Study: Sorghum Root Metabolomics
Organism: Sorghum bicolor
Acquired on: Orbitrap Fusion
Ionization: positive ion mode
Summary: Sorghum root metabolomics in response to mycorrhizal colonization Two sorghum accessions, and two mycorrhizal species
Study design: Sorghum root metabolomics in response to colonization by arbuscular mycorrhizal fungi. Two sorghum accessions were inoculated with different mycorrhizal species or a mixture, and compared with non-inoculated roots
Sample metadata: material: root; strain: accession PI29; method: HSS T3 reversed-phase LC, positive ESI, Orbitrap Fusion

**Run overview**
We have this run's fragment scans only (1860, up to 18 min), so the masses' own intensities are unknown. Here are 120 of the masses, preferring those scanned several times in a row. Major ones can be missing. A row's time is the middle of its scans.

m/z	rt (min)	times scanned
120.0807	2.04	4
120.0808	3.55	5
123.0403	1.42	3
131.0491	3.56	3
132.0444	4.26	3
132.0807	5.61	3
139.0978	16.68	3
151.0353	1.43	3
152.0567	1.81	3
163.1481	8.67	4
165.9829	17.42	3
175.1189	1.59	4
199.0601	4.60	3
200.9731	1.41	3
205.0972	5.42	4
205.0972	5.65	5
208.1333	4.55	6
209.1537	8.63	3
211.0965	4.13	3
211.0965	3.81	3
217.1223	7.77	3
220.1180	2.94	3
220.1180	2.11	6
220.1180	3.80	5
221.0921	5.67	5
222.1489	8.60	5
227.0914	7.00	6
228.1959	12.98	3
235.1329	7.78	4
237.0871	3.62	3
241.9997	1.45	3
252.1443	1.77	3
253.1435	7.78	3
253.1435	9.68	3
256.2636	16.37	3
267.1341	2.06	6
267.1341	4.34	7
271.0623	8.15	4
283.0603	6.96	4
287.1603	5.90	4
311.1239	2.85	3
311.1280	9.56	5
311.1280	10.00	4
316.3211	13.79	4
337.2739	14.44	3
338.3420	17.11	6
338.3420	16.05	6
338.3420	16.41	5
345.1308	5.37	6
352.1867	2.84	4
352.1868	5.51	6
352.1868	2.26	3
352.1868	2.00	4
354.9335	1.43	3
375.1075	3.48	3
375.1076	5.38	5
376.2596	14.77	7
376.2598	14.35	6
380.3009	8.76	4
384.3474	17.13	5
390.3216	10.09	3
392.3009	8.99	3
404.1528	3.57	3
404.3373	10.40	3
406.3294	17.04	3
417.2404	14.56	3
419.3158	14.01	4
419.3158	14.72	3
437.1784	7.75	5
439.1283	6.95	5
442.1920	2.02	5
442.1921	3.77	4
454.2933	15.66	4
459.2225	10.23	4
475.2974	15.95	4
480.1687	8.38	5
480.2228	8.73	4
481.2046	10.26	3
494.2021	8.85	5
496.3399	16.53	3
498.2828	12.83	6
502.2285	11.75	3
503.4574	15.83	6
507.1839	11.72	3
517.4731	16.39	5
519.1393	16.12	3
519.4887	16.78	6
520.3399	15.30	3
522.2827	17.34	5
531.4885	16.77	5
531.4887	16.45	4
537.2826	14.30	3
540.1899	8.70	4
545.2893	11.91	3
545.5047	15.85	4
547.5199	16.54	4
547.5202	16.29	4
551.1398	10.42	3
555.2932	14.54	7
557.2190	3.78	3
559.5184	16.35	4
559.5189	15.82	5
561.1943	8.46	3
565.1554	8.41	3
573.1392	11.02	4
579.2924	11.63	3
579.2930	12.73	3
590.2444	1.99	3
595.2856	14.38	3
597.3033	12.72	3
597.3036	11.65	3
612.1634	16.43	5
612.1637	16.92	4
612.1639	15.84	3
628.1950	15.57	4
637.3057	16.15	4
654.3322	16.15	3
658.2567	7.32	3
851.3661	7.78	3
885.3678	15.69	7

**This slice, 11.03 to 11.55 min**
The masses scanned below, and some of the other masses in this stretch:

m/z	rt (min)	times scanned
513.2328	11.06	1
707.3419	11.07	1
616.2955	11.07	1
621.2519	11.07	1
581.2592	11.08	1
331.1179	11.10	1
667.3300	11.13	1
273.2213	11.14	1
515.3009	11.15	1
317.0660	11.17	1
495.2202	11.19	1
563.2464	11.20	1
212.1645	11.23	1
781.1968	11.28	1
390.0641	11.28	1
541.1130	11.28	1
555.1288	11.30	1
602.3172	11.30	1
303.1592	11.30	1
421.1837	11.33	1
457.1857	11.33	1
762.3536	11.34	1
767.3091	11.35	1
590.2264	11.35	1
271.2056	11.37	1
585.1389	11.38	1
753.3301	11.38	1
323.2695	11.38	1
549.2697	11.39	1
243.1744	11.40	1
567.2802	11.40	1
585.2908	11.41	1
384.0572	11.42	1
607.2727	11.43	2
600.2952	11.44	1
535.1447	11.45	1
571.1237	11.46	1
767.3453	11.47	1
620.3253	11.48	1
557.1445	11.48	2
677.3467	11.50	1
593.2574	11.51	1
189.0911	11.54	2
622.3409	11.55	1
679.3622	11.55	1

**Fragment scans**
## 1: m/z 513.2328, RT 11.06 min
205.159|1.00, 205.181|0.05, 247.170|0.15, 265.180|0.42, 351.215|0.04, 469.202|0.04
Best ion formula, uncertain: C25H37O11+.
Assigned peaks: m/z 205.159 C14H21O+; m/z 265.180 C16H25O3+; m/z 351.215 C20H31O5+ (loss of C5H6O6)

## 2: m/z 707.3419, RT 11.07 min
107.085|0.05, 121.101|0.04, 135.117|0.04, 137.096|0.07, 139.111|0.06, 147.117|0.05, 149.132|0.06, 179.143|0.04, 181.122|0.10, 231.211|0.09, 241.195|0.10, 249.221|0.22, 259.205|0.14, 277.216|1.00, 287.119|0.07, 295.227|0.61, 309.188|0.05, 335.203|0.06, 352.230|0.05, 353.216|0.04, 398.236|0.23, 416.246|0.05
Low-mass fragments fit 149.132 C11H17+, 147.117 C11H15+, 139.111 C9H15O+, 137.096 C9H13O+. Formula: undetermined. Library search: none.

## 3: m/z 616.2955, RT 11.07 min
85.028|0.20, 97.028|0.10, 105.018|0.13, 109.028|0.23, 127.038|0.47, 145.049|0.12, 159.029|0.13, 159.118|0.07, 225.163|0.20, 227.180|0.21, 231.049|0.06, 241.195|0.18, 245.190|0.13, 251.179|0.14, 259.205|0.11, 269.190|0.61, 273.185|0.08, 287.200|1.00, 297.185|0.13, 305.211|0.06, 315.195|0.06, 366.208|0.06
Best ion formula, uncertain: C29H46NO13+.
Assigned peaks: m/z 85.028 C4H5O2+; m/z 97.028 C5H5O2+; m/z 105.018 C3H5O4+; m/z 109.028 C6H5O2+; m/z 127.038 C6H7O3+; m/z 145.049 C6H9O4+; m/z 159.029 C6H7O5+; m/z 225.163 C17H21+; m/z 227.180 C17H23+; m/z 231.049 C9H11O7+; m/z 241.195 C18H25+; m/z 245.190 C17H25O+; m/z 251.179 C19H23+; m/z 259.205 C18H27O+; m/z 269.190 C19H25O+; m/z 273.185 C18H25O2+; m/z 287.200 C19H27O2+; m/z 305.211 C19H29O3+; m/z 315.195 C20H27O3+

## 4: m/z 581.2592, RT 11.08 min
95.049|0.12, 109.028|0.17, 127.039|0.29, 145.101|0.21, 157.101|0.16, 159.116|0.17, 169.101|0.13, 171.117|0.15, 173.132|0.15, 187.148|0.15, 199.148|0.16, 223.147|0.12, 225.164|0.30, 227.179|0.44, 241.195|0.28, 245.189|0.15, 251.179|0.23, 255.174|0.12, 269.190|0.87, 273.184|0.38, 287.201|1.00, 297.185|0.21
Likely formula C29H40O12 ([M+H]+, ion C29H41O12+).
Assigned peaks: m/z 95.049 C6H7O+; m/z 109.028 C6H5O2+; m/z 127.039 C6H7O3+; m/z 145.101 C11H13+; m/z 157.101 C12H13+; m/z 159.116 C12H15+; m/z 169.101 C13H13+; m/z 171.117 C13H15+; m/z 173.132 C13H17+; m/z 187.148 C14H19+; m/z 199.148 C15H19+; m/z 223.147 C17H19+; m/z 225.164 C17H21+; m/z 227.179 C17H23+; m/z 241.195 C18H25+; m/z 245.189 C17H25O+; m/z 251.179 C19H23+; m/z 255.174 C18H23O+; m/z 269.190 C19H25O+; m/z 273.184 C18H25O2+; m/z 297.185 C20H25O2+

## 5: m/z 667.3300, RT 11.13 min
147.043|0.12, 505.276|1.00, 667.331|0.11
Best ion formula, uncertain: C32H52NaO13+.
Assigned peaks: m/z 147.043 C9H7O2+; m/z 505.276 C26H42NaO8+ (loss of C6H10O5); m/z 667.331 C32H52NaO13+ (precursor)

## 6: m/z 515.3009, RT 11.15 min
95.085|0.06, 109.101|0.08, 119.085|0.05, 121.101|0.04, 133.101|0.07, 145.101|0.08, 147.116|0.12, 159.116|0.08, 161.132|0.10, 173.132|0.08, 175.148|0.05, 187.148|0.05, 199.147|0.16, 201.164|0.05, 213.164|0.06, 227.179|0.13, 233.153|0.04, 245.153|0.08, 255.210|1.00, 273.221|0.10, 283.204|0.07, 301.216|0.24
Best ion formula, uncertain: C30H43O7+.
Assigned peaks: m/z 95.085 C7H11+; m/z 109.101 C8H13+; m/z 119.085 C9H11+; m/z 121.101 C9H13+; m/z 133.101 C10H13+; m/z 145.101 C11H13+; m/z 147.116 C11H15+; m/z 159.116 C12H15+; m/z 161.132 C12H17+; m/z 173.132 C13H17+; m/z 175.148 C13H19+; m/z 187.148 C14H19+; m/z 199.147 C15H19+; m/z 201.164 C15H21+; m/z 213.164 C16H21+; m/z 227.179 C17H23+; m/z 233.153 C15H21O2+; m/z 245.153 C16H21O2+; m/z 255.210 C19H27+; m/z 273.221 C19H29O+; m/z 283.204 C20H27O+

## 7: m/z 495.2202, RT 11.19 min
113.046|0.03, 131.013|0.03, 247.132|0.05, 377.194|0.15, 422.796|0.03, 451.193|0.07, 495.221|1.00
Best ion formula, uncertain: C23H36NaO10+.
Assigned peaks: m/z 247.132 C15H19O3+; m/z 377.194 C21H29O6+; m/z 451.193 C21H32NaO9+ (loss of C2H4O); m/z 495.221 C23H36NaO10+ (precursor)

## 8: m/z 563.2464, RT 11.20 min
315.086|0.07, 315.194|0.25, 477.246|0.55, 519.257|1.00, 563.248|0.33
Likely formula C27H40O11 ([M+Na]+, ion C27H40NaO11+).

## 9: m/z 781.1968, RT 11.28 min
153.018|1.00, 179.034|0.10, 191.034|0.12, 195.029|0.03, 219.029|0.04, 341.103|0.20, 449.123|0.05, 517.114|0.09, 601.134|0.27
Best ion formula, uncertain: C38H37O18+.
Assigned peaks: m/z 153.018 C7H5O4+; m/z 179.034 C9H7O4+; m/z 191.034 C10H7O4+; m/z 449.123 C25H21O8+; m/z 601.134 C32H25O12+ (loss of C6H12O6)

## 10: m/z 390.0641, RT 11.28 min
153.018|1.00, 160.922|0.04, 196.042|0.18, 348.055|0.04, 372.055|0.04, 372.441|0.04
Formula candidates: C18H16NO7S+, score 0.37. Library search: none.

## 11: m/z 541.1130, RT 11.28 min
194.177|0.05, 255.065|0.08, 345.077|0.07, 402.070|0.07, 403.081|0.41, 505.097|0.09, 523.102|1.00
Likely formula C30H20O10 ([M+H]+, ion C30H21O10+).

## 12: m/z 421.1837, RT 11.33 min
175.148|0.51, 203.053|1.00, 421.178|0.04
Likely formula C20H30O8 ([M+Na]+, ion C20H30NaO8+).
Assigned peaks: m/z 175.148 C13H19+; m/z 203.053 C6H12NaO6+; m/z 421.178 C20H30NaO8+ (precursor)

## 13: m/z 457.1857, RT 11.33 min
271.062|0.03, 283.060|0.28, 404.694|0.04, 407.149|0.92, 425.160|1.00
Ion formula C25H29O8+; adduct and structure open.

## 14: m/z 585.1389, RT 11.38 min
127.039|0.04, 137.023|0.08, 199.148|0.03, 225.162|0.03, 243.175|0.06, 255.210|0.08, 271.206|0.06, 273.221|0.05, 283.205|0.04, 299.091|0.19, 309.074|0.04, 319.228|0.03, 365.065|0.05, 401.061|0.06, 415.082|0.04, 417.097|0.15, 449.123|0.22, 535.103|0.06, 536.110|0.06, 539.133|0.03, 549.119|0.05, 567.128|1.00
Best ion formula, uncertain: C32H25O11+.
Assigned peaks: m/z 137.023 C7H5O3+; m/z 299.091 C17H15O5+; m/z 365.065 C20H13O7+; m/z 417.097 C24H17O7+ (loss of C8H8O4); m/z 449.123 C25H21O8+ (loss of C7H4O3); m/z 567.128 C32H23O10+ (loss of H2O)

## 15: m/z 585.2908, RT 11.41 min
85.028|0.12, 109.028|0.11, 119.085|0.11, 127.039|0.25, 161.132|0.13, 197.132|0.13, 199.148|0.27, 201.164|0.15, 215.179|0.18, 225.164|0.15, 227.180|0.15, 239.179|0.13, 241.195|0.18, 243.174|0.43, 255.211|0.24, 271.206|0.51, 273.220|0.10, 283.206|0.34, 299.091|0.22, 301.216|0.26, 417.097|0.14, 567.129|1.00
Ion formula C29H45O12+; adduct and structure open.
Assigned peaks: m/z 85.028 C4H5O2+; m/z 109.028 C6H5O2+; m/z 119.085 C9H11+; m/z 127.039 C6H7O3+; m/z 161.132 C12H17+; m/z 197.132 C15H17+; m/z 199.148 C15H19+; m/z 201.164 C15H21+; m/z 215.179 C16H23+; m/z 225.164 C17H21+; m/z 227.180 C17H23+; m/z 239.179 C18H23+; m/z 241.195 C18H25+; m/z 243.174 C17H23O+; m/z 255.211 C19H27+; m/z 273.220 C19H29O+; m/z 283.206 C20H27O+; m/z 299.091 C17H15O5+

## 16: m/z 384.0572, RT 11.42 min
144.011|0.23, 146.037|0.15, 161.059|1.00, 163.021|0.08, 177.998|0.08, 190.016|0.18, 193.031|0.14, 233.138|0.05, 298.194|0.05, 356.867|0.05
Best ion formula, uncertain: C16H18NO6S2+.
Assigned peaks: m/z 144.011 C5H6NO2S+; m/z 146.037 C9H6O2+•; m/z 161.059 C10H9O2+; m/z 163.021 C9H7OS+; m/z 177.998 C5H8NO2S2+; m/z 190.016 C6H8NO4S+ (loss of C10H10O2S); m/z 193.031 C10H9O2S+ (loss of C6H9NO4S)

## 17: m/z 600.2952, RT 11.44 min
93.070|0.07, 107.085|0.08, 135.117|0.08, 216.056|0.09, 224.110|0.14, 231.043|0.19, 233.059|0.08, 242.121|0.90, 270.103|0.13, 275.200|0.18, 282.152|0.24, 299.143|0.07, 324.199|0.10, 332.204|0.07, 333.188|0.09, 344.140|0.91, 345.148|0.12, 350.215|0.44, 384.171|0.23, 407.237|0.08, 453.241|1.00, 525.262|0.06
Low-mass fragments fit 135.117 C10H15+, 107.085 C8H11+, 93.070 C7H9+. Formula: undetermined. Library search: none.

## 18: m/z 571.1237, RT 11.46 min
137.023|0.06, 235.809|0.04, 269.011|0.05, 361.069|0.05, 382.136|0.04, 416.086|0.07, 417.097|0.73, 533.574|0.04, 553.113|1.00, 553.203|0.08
Likely formula C31H22O11 ([M+H]+, ion C31H23O11+). This scan alone may not settle the call.
Assigned peaks: m/z 137.023 C7H5O3+; m/z 361.069 C21H13O6+; m/z 553.113 C31H21O10+ (loss of H2O)

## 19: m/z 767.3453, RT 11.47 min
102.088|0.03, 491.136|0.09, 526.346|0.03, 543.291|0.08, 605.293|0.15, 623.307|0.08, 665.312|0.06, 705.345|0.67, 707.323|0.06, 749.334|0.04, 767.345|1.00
Best ion formula, uncertain: C36H56NaO16+.
Assigned peaks: m/z 491.136 C18H28NaO14+; m/z 543.291 C29H44NaO8+; m/z 665.312 C32H50NaO13+ (loss of C4H6O3); m/z 705.345 C35H54NaO13+ (loss of CH2O3); m/z 707.323 C34H52NaO14+ (loss of C2H4O2); m/z 749.334 C36H54NaO15+ (loss of H2O); m/z 767.345 C36H56NaO16+ (precursor)

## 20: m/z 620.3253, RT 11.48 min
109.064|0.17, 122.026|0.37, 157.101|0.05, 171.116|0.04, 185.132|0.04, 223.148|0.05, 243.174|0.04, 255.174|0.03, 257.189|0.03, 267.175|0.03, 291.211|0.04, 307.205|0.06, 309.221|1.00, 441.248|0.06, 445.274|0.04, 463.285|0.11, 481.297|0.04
Best ion formula, uncertain: C33H50NO8S+.
Assigned peaks: m/z 109.064 C7H9O+; m/z 122.026 C3H8NO2S+; m/z 157.101 C12H13+; m/z 171.116 C13H15+; m/z 291.211 C22H27+; m/z 307.205 C22H27O+; m/z 309.221 C22H29O+; m/z 441.248 C23H37O8+ (loss of C10H13NS); m/z 463.285 C27H43O4S+ (loss of C6H7NO4)

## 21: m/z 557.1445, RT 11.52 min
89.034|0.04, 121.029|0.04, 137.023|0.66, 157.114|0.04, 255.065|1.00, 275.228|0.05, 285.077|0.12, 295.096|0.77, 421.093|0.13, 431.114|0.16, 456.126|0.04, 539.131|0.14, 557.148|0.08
Likely formula C31H24O10 ([M+H]+, ion C31H25O10+).
Assigned peaks: m/z 137.023 C7H5O3+; m/z 255.065 C15H11O4+; m/z 295.096 C18H15O4+; m/z 539.131 C31H23O9+ (loss of H2O); m/z 557.148 C31H25O10+ (precursor)

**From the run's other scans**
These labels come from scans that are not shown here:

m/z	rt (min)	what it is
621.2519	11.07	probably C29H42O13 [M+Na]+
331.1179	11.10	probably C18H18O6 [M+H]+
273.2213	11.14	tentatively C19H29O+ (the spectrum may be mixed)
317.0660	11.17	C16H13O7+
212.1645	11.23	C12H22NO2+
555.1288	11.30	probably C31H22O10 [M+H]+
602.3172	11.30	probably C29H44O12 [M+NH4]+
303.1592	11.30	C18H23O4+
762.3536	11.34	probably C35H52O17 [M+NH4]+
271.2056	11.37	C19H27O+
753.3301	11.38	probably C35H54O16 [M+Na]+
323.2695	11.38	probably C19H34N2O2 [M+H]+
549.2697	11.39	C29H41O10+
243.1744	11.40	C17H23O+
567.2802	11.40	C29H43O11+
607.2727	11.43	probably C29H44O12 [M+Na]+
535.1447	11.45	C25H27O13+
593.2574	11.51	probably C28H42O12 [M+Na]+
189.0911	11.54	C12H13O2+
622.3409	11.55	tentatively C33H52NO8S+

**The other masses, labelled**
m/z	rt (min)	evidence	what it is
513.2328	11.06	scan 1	tentatively C25H37O11+
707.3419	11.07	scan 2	not assigned
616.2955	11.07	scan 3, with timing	probably [M+NH4]+ of the molecule that gives 621.2519 (C29H42O13)
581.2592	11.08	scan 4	probably C29H40O12 [M+H]+
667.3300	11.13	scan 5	tentatively C32H52NaO13+
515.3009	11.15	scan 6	tentatively C30H43O7+
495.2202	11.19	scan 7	tentatively C23H36NaO10+
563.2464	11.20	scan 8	probably C27H40O11 [M+Na]+
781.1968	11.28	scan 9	tentatively C38H37O18+
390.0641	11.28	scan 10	not assigned
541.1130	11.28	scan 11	probably C30H20O10 [M+H]+
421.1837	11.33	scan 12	probably C20H30O8 [M+Na]+
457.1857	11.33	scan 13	probably C25H29O8+
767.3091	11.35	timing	probably [M+Na]+ of the molecule that gives 762.3536 (C35H52O17)
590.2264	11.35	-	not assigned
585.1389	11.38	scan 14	tentatively C32H25O11+
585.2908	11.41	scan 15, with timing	probably [M+H]+ of the molecule that gives 607.2727 (C29H44O12)
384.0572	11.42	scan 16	tentatively C16H18NO6S2+
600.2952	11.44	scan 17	not assigned
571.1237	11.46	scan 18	probably C31H22O11 [M+H]+
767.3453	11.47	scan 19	tentatively C36H56NaO16+
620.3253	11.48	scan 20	tentatively C33H50NO8S+
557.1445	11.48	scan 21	probably C31H24O10 [M+H]+
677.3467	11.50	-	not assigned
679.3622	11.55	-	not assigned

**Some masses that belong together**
- At 11.07 min, 2 masses probably come from one molecule, C29H42O13: 621.2519 [M+Na]+ and 616.2955 [M+NH4]+.
- At 11.34 min, 2 masses probably come from one molecule, C35H52O17: 762.3536 [M+NH4]+ and 767.3091 [M+Na]+.
- At 11.43 min, 2 masses probably come from one molecule, C29H44O12: 607.2727 [M+Na]+ and 585.2908 [M+H]+.